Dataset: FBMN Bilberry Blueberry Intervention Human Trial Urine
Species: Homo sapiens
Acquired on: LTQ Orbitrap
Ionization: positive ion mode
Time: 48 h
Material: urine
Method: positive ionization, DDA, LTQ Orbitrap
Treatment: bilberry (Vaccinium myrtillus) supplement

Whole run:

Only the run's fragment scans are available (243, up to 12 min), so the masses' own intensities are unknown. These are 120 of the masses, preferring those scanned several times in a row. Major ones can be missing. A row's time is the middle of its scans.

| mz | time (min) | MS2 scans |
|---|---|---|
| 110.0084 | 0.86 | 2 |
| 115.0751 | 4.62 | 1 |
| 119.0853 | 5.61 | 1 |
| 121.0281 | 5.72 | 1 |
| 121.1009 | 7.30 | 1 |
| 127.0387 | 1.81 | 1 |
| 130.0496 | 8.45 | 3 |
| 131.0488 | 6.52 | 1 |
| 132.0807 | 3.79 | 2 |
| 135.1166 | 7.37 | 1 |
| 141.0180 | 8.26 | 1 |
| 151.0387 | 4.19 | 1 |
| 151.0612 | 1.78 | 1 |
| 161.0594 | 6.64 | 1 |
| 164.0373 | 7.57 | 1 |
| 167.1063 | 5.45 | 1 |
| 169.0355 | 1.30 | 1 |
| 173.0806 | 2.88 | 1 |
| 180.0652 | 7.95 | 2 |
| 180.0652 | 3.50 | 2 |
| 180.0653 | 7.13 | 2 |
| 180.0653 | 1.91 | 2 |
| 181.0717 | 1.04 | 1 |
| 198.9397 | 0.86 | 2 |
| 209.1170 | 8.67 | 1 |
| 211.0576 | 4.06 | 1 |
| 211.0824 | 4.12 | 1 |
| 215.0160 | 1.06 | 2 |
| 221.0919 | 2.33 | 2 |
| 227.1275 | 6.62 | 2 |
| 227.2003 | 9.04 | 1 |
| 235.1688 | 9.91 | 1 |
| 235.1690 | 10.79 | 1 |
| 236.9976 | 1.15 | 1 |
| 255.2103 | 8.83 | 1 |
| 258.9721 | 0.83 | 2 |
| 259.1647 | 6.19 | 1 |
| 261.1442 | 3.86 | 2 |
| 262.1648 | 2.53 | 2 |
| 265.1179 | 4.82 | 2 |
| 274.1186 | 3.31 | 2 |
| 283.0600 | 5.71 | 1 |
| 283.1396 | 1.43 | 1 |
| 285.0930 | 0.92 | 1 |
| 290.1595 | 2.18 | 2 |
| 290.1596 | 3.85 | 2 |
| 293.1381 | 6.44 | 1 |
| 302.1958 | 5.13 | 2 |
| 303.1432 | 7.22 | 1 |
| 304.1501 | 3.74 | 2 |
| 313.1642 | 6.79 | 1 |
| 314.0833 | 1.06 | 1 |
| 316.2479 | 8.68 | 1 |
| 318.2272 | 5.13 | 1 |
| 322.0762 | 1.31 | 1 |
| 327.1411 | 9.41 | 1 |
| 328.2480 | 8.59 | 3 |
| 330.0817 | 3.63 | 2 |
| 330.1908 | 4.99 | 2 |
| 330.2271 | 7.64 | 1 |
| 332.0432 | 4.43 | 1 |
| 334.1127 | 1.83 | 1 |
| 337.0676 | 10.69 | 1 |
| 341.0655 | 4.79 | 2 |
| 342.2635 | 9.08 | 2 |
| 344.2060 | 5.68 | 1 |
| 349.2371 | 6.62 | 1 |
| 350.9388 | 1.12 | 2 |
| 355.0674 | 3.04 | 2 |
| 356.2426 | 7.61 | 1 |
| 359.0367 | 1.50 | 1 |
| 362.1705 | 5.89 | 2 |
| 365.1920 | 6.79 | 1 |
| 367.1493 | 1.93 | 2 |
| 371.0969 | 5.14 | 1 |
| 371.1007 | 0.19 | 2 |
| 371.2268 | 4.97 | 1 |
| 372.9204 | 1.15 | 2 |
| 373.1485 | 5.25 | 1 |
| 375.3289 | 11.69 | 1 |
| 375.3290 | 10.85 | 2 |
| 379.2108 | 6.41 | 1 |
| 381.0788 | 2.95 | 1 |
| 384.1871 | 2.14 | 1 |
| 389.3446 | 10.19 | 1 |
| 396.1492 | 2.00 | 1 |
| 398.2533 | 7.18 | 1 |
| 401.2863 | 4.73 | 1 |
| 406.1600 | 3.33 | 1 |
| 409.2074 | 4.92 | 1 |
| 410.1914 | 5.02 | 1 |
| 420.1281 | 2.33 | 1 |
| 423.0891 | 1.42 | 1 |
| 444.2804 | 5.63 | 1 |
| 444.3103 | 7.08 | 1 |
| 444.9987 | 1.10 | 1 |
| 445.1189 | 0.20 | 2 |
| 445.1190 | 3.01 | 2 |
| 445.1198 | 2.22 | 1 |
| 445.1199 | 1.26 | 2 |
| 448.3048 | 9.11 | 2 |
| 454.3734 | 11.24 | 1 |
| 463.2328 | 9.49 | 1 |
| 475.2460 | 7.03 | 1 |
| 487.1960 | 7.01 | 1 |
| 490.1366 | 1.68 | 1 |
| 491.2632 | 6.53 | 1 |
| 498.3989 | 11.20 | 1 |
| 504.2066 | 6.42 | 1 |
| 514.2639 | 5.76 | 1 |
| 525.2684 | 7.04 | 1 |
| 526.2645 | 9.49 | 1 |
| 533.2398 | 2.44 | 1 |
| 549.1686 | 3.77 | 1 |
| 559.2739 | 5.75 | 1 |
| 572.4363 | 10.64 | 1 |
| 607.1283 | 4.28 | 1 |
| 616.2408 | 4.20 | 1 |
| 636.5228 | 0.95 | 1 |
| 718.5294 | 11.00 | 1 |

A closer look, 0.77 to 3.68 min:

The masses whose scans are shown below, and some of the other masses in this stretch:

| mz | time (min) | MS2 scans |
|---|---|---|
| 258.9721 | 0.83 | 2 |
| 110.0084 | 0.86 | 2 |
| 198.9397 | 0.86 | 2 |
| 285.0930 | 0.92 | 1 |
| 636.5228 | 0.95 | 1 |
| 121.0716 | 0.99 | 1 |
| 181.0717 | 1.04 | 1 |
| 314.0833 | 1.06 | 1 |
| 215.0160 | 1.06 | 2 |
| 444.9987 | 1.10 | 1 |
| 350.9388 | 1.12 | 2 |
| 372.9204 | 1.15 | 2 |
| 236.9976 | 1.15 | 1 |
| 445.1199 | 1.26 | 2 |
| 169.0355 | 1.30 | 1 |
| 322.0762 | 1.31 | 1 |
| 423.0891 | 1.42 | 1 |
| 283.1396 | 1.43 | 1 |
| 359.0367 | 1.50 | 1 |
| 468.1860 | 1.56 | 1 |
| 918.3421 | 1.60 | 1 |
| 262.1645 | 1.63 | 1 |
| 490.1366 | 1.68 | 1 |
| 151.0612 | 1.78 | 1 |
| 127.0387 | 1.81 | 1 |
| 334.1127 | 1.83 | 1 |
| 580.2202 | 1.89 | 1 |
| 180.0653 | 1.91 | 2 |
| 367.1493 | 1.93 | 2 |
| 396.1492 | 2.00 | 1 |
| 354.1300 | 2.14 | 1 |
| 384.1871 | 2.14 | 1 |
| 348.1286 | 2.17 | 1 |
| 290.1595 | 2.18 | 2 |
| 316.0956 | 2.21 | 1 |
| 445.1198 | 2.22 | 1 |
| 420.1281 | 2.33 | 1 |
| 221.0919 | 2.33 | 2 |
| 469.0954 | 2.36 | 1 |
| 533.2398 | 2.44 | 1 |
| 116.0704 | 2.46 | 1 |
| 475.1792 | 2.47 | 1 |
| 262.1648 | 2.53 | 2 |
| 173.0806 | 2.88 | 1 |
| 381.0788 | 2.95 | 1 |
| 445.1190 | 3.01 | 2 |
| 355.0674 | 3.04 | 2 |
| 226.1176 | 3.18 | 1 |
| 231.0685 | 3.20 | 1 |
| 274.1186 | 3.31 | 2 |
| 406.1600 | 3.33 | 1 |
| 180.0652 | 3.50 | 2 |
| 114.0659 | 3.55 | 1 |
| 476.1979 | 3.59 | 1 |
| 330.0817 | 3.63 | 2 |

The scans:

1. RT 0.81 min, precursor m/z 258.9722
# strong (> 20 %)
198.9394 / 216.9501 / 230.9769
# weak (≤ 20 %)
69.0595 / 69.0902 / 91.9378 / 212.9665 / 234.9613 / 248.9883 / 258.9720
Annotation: Likely inorganic or metal-containing ion. Estimated probability 0.80.

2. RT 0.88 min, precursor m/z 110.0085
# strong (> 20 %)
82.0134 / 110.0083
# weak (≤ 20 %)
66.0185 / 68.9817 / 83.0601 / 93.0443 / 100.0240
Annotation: Likely magnesium adduct ion: MgC3H4NO2+. Estimated probability 0.71.

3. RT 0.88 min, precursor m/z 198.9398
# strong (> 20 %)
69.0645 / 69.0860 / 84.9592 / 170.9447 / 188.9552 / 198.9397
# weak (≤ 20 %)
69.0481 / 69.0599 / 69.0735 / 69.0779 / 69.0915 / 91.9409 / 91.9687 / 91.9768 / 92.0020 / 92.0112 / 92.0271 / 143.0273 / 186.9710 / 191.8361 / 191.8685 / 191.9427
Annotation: Likely inorganic or metal-containing ion. This scan alone may not settle the call. Estimated probability 0.78.

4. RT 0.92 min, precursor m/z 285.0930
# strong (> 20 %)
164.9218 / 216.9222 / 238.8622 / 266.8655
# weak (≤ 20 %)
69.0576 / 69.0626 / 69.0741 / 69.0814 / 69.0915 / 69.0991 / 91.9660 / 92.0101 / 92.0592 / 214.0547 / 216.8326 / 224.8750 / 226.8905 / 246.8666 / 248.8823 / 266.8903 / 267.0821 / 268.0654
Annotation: Mass differences fit NH3 to 268.0654, H2O to 267.0821. Formula: undetermined. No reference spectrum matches.

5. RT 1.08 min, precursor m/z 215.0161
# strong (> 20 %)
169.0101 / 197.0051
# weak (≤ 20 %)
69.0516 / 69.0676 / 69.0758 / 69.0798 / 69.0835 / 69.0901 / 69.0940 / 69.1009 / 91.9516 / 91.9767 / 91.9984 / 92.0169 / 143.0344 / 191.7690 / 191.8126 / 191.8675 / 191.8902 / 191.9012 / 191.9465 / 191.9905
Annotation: [M+Na]+ of C6H8O7; best candidate, uncertain: Citric acid, O=C(O)CC(O)(CC(=O)O)C(=O)O. Estimated probability 0.57.
Candidates for C6H8O7 [M+Na]+, with the chance of each:
  Citric acid, O=C(O)CC(O)(CC(=O)O)C(=O)O, p=0.57
  something else, p=0.43
Peak formulas, by exact mass:
  m/z 197.0051 C6H6NaO6+ loss of H2O
  m/z 169.0101 C5H6NaO5+ loss of CH2O2

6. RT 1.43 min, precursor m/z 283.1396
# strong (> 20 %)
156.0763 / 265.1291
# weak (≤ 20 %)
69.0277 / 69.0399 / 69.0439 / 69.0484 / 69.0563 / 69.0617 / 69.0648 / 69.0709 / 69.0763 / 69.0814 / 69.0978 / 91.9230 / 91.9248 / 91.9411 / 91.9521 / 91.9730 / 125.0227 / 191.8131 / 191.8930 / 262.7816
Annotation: Mass differences fit H2O to 265.1291. Ranked ion formulas (unconfirmed): C12H19N4O4+, score 0.36. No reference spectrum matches.

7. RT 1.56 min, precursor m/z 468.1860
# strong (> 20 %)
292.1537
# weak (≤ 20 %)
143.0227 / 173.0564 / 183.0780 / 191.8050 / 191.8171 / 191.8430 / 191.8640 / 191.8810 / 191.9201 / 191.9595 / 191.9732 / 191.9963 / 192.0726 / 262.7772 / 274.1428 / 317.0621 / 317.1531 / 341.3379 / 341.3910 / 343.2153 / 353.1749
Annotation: Best ion formula, uncertain: C22H30NO10+. Estimated probability 0.85.
Peak formulas, by exact mass:
  m/z 292.1537 C16H22NO4+
  m/z 274.1428 C16H20NO3+

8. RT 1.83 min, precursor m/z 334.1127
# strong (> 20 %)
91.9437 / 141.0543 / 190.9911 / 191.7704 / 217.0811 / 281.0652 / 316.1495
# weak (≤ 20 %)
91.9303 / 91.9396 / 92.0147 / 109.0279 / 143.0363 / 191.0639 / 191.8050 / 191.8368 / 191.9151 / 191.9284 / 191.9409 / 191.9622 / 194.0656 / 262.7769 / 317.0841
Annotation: Formula: undetermined. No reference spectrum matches.

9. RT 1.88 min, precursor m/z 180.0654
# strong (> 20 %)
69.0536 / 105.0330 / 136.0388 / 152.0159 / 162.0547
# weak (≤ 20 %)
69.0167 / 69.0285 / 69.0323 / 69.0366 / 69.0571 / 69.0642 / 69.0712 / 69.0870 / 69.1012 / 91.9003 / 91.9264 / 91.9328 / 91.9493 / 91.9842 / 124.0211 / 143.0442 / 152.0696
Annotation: C9H10NO3+; most likely C9H9NO3 as [M+H]+. No structure assigned. Some main peaks are unassigned, so the spectrum may be mixed.

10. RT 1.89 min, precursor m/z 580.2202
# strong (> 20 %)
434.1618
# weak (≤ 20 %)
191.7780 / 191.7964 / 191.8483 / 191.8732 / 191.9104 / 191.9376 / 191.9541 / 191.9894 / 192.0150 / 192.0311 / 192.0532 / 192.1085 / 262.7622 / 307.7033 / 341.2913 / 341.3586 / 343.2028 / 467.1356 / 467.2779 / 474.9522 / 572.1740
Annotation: C22H39NNaO15+; most likely C22H39NO15 as [M+Na]+. No structure assigned. Estimated probability 0.85. Likely class: Organooxygen compounds. Another ion of the same compound would help confirm this.
Peak formulas, by exact mass:
  m/z 467.1356 C16H28NaO14+
  m/z 434.1618 C16H29NNaO11+

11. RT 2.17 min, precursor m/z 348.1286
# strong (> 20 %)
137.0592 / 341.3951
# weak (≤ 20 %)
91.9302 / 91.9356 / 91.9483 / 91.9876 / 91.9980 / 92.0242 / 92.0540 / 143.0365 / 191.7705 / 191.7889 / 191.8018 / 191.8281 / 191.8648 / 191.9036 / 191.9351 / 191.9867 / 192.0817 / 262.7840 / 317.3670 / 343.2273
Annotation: Best ion formula, uncertain: C14H22NO9+. Some main peaks are unassigned, so the spectrum may be mixed.

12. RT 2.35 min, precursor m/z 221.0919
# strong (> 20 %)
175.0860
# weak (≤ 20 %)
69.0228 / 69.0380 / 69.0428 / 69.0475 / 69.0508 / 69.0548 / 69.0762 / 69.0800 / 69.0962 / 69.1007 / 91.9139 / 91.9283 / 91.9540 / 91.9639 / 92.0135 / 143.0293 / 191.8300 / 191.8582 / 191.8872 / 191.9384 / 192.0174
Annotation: C11H13N2O3+; most likely C11H12N2O3 as [M+H]+. No structure assigned. Estimated probability 0.81.
Peak formulas, by exact mass:
  m/z 175.0860 C10H11N2O+ loss of CH2O2

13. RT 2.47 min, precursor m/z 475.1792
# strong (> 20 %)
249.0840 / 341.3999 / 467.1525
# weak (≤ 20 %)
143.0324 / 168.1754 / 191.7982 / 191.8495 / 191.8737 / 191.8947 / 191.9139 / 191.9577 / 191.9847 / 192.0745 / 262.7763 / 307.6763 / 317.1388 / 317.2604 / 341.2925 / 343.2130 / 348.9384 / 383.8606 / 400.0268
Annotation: Best ion formula, uncertain: C20H28N4NaO8+. Another ion of the same compound would help confirm this. Estimated probability 0.60.
Peak formulas, by exact mass:
  m/z 249.0840 C10H14N2NaO4+
  m/z 192.0745 C7H11N3NaO2+
  m/z 143.0324 C5H4N4Na+

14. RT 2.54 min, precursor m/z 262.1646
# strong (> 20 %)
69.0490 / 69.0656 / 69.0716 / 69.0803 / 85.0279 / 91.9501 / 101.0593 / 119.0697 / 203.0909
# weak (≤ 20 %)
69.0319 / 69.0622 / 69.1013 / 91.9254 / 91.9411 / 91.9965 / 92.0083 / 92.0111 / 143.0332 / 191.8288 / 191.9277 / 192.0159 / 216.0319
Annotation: Best ion formula, uncertain: C12H24NO5+. Some main peaks are unassigned, so the spectrum may be mixed.

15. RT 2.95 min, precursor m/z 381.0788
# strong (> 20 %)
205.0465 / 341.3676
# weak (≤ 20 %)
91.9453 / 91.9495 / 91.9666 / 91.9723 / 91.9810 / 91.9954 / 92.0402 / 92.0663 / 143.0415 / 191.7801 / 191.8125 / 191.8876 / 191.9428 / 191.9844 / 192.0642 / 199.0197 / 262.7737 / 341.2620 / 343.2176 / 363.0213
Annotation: Best ion formula, uncertain: C15H18NaO10+. Some main peaks are unassigned, so the spectrum may be mixed.

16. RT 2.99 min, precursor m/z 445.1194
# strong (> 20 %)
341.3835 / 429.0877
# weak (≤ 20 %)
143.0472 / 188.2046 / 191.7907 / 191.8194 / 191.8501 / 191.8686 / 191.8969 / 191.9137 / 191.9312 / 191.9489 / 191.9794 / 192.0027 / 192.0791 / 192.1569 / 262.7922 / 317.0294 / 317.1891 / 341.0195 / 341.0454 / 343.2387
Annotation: Likely siloxane background ion. This scan alone may not settle the call. Estimated probability 0.93.

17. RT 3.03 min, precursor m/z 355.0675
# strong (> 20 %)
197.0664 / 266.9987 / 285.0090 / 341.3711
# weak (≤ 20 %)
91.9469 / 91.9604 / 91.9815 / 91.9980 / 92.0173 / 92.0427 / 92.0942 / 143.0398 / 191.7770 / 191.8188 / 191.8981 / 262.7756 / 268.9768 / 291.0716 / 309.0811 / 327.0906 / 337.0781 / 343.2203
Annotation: Best ion formula, uncertain: C10H22NaO8P2+. Another ion of the same compound would help confirm this. Some main peaks are unassigned, so the spectrum may be mixed.

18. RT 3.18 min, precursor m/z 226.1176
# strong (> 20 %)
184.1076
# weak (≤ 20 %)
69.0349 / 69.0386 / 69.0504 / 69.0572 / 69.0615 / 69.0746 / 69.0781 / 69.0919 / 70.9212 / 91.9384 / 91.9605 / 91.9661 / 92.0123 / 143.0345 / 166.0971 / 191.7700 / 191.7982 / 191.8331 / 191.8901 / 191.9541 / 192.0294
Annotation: Mass differences fit C2H2O to 184.1076. Formula: undetermined. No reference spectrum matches.

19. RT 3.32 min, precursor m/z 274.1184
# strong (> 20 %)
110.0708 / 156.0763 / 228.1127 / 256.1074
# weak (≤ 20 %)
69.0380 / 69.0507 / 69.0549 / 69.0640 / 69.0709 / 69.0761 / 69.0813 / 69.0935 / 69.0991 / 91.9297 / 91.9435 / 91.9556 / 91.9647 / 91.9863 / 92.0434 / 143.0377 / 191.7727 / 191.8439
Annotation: C14H16N3O3+; most likely C14H15N3O3 as [M+H]+. No structure assigned. This scan alone may not settle the call. Estimated probability 0.76.
Peak formulas, by exact mass:
  m/z 256.1074 C14H14N3O2+ loss of H2O
  m/z 228.1127 C13H14N3O+ loss of CH2O2
  m/z 156.0763 C6H10N3O2+
  m/z 110.0708 C5H8N3+

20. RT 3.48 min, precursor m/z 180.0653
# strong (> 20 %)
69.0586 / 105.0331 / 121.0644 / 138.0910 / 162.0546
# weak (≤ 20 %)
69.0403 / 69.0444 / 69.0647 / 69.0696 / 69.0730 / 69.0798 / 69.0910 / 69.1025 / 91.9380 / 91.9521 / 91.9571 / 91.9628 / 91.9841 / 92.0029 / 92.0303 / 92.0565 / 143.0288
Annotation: C9H10NO3+; most likely C9H9NO3 as [M+H]+. No structure assigned. Some main peaks are unassigned, so the spectrum may be mixed.

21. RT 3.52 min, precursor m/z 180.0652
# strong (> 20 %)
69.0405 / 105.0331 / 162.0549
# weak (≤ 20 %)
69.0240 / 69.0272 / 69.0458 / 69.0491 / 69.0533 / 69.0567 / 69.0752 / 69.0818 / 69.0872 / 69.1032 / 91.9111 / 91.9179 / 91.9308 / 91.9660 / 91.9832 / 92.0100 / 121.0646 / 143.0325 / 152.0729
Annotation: [M+H]+ of C9H9NO3; a weak lead is Hippuric acid, O=C(O)CNC(=O)c1ccccc1 or something close to it. Some main peaks are unassigned, so the spectrum may be mixed.

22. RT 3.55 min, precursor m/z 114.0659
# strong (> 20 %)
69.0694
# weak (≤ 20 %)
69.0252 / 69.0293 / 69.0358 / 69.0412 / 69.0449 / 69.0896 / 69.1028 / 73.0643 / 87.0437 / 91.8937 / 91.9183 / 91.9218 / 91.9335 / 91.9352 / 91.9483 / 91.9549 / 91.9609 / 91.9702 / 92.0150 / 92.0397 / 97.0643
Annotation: C4H8N3O+; most likely C4H7N3O as [M+H]+. No structure assigned. Some main peaks are unassigned, so the spectrum may be mixed.

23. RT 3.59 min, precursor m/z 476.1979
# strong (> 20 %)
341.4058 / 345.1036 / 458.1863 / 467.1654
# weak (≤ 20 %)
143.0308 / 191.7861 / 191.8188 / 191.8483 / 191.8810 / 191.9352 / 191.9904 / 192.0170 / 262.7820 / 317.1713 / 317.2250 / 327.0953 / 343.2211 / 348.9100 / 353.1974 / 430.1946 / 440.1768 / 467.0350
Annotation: Mass differences fit H2O to 458.1863, 2 H2O to 440.1768. Formula: undetermined. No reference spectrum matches.

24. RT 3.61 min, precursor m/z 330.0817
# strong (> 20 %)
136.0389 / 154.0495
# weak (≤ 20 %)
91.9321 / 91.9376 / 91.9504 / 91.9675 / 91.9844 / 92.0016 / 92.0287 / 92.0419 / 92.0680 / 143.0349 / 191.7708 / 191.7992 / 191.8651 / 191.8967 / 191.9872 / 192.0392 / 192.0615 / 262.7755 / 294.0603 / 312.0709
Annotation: The ion is C13H16NO9+. This scan alone may not settle the call. Estimated probability 0.95.
Peak formulas, by exact mass:
  m/z 312.0709 C13H14NO8+ loss of H2O
  m/z 294.0603 C13H12NO7+ loss of 2 H2O
  m/z 154.0495 C7H8NO3+
  m/z 136.0389 C7H6NO2+

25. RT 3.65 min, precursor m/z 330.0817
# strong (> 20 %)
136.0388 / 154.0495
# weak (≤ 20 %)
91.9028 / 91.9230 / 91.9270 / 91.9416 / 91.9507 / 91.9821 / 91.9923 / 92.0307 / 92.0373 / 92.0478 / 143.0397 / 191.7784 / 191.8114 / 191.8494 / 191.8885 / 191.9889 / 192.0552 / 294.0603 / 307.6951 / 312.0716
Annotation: The ion is C13H16NO9+. This scan alone may not settle the call. Estimated probability 0.95.
Peak formulas, by exact mass:
  m/z 312.0716 C13H14NO8+ loss of H2O
  m/z 294.0603 C13H12NO7+ loss of 2 H2O
  m/z 154.0495 C7H8NO3+
  m/z 136.0388 C7H6NO2+

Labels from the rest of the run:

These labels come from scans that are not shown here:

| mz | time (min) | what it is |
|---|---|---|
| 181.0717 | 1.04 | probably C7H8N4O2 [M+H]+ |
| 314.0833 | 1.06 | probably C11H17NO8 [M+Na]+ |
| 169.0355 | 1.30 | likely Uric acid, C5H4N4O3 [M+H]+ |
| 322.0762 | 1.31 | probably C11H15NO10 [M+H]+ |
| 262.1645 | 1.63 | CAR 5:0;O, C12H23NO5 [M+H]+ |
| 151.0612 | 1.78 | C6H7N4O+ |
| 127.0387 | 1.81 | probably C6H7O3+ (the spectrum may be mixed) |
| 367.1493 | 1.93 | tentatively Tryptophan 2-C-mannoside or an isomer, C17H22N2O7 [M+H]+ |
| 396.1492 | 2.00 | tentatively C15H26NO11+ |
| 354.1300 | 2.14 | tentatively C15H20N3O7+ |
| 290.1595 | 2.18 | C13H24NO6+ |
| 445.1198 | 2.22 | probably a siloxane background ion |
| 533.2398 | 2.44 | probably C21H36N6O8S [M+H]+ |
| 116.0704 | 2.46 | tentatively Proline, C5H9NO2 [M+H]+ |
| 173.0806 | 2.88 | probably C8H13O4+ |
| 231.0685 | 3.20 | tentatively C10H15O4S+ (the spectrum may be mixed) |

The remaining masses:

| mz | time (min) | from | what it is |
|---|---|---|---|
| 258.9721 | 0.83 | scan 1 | probably an inorganic or metal-containing ion |
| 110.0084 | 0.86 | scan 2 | probably a magnesium adduct ion |
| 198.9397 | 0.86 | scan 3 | probably an inorganic or metal-containing ion |
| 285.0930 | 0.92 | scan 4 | not assigned |
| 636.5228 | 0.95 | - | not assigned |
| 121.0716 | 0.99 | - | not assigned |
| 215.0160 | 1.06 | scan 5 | tentatively Citric acid, C6H8O7 [M+Na]+ |
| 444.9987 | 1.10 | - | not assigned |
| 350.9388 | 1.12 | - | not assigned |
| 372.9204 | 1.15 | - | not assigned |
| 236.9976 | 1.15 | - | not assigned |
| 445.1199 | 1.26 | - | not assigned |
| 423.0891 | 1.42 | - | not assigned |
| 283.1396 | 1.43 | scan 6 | not assigned |
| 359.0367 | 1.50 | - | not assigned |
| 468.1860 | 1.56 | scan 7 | tentatively C22H30NO10+ |
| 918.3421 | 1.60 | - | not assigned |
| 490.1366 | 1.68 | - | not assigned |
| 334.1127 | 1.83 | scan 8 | not assigned |
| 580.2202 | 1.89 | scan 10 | probably C22H39NO15 [M+Na]+ |
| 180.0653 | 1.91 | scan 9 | probably C9H9NO3 [M+H]+ (the spectrum may be mixed) |
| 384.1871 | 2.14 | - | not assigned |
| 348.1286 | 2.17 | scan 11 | tentatively C14H22NO9+ (the spectrum may be mixed) |
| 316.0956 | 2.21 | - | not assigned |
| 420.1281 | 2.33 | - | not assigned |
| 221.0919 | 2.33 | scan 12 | probably C11H12N2O3 [M+H]+ |
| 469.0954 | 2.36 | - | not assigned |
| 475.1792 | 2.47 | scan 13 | tentatively C20H28N4NaO8+ |
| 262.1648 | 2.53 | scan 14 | tentatively C12H24NO5+ (the spectrum may be mixed) |
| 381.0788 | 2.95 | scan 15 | tentatively C15H18NaO10+ (the spectrum may be mixed) |
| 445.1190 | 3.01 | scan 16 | probably a siloxane background ion |
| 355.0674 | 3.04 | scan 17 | tentatively C10H22NaO8P2+ (the spectrum may be mixed) |
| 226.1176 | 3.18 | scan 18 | not assigned |
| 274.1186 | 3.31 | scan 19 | probably C14H15N3O3 [M+H]+ |
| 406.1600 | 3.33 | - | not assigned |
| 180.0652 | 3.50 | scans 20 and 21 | tentatively Hippuric acid or an isomer, C9H9NO3 [M+H]+ (the spectrum may be mixed) |
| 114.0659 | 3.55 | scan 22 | probably C4H7N3O [M+H]+ (the spectrum may be mixed) |
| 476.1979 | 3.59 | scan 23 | not assigned |
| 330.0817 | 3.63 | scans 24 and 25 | probably C13H16NO9+ |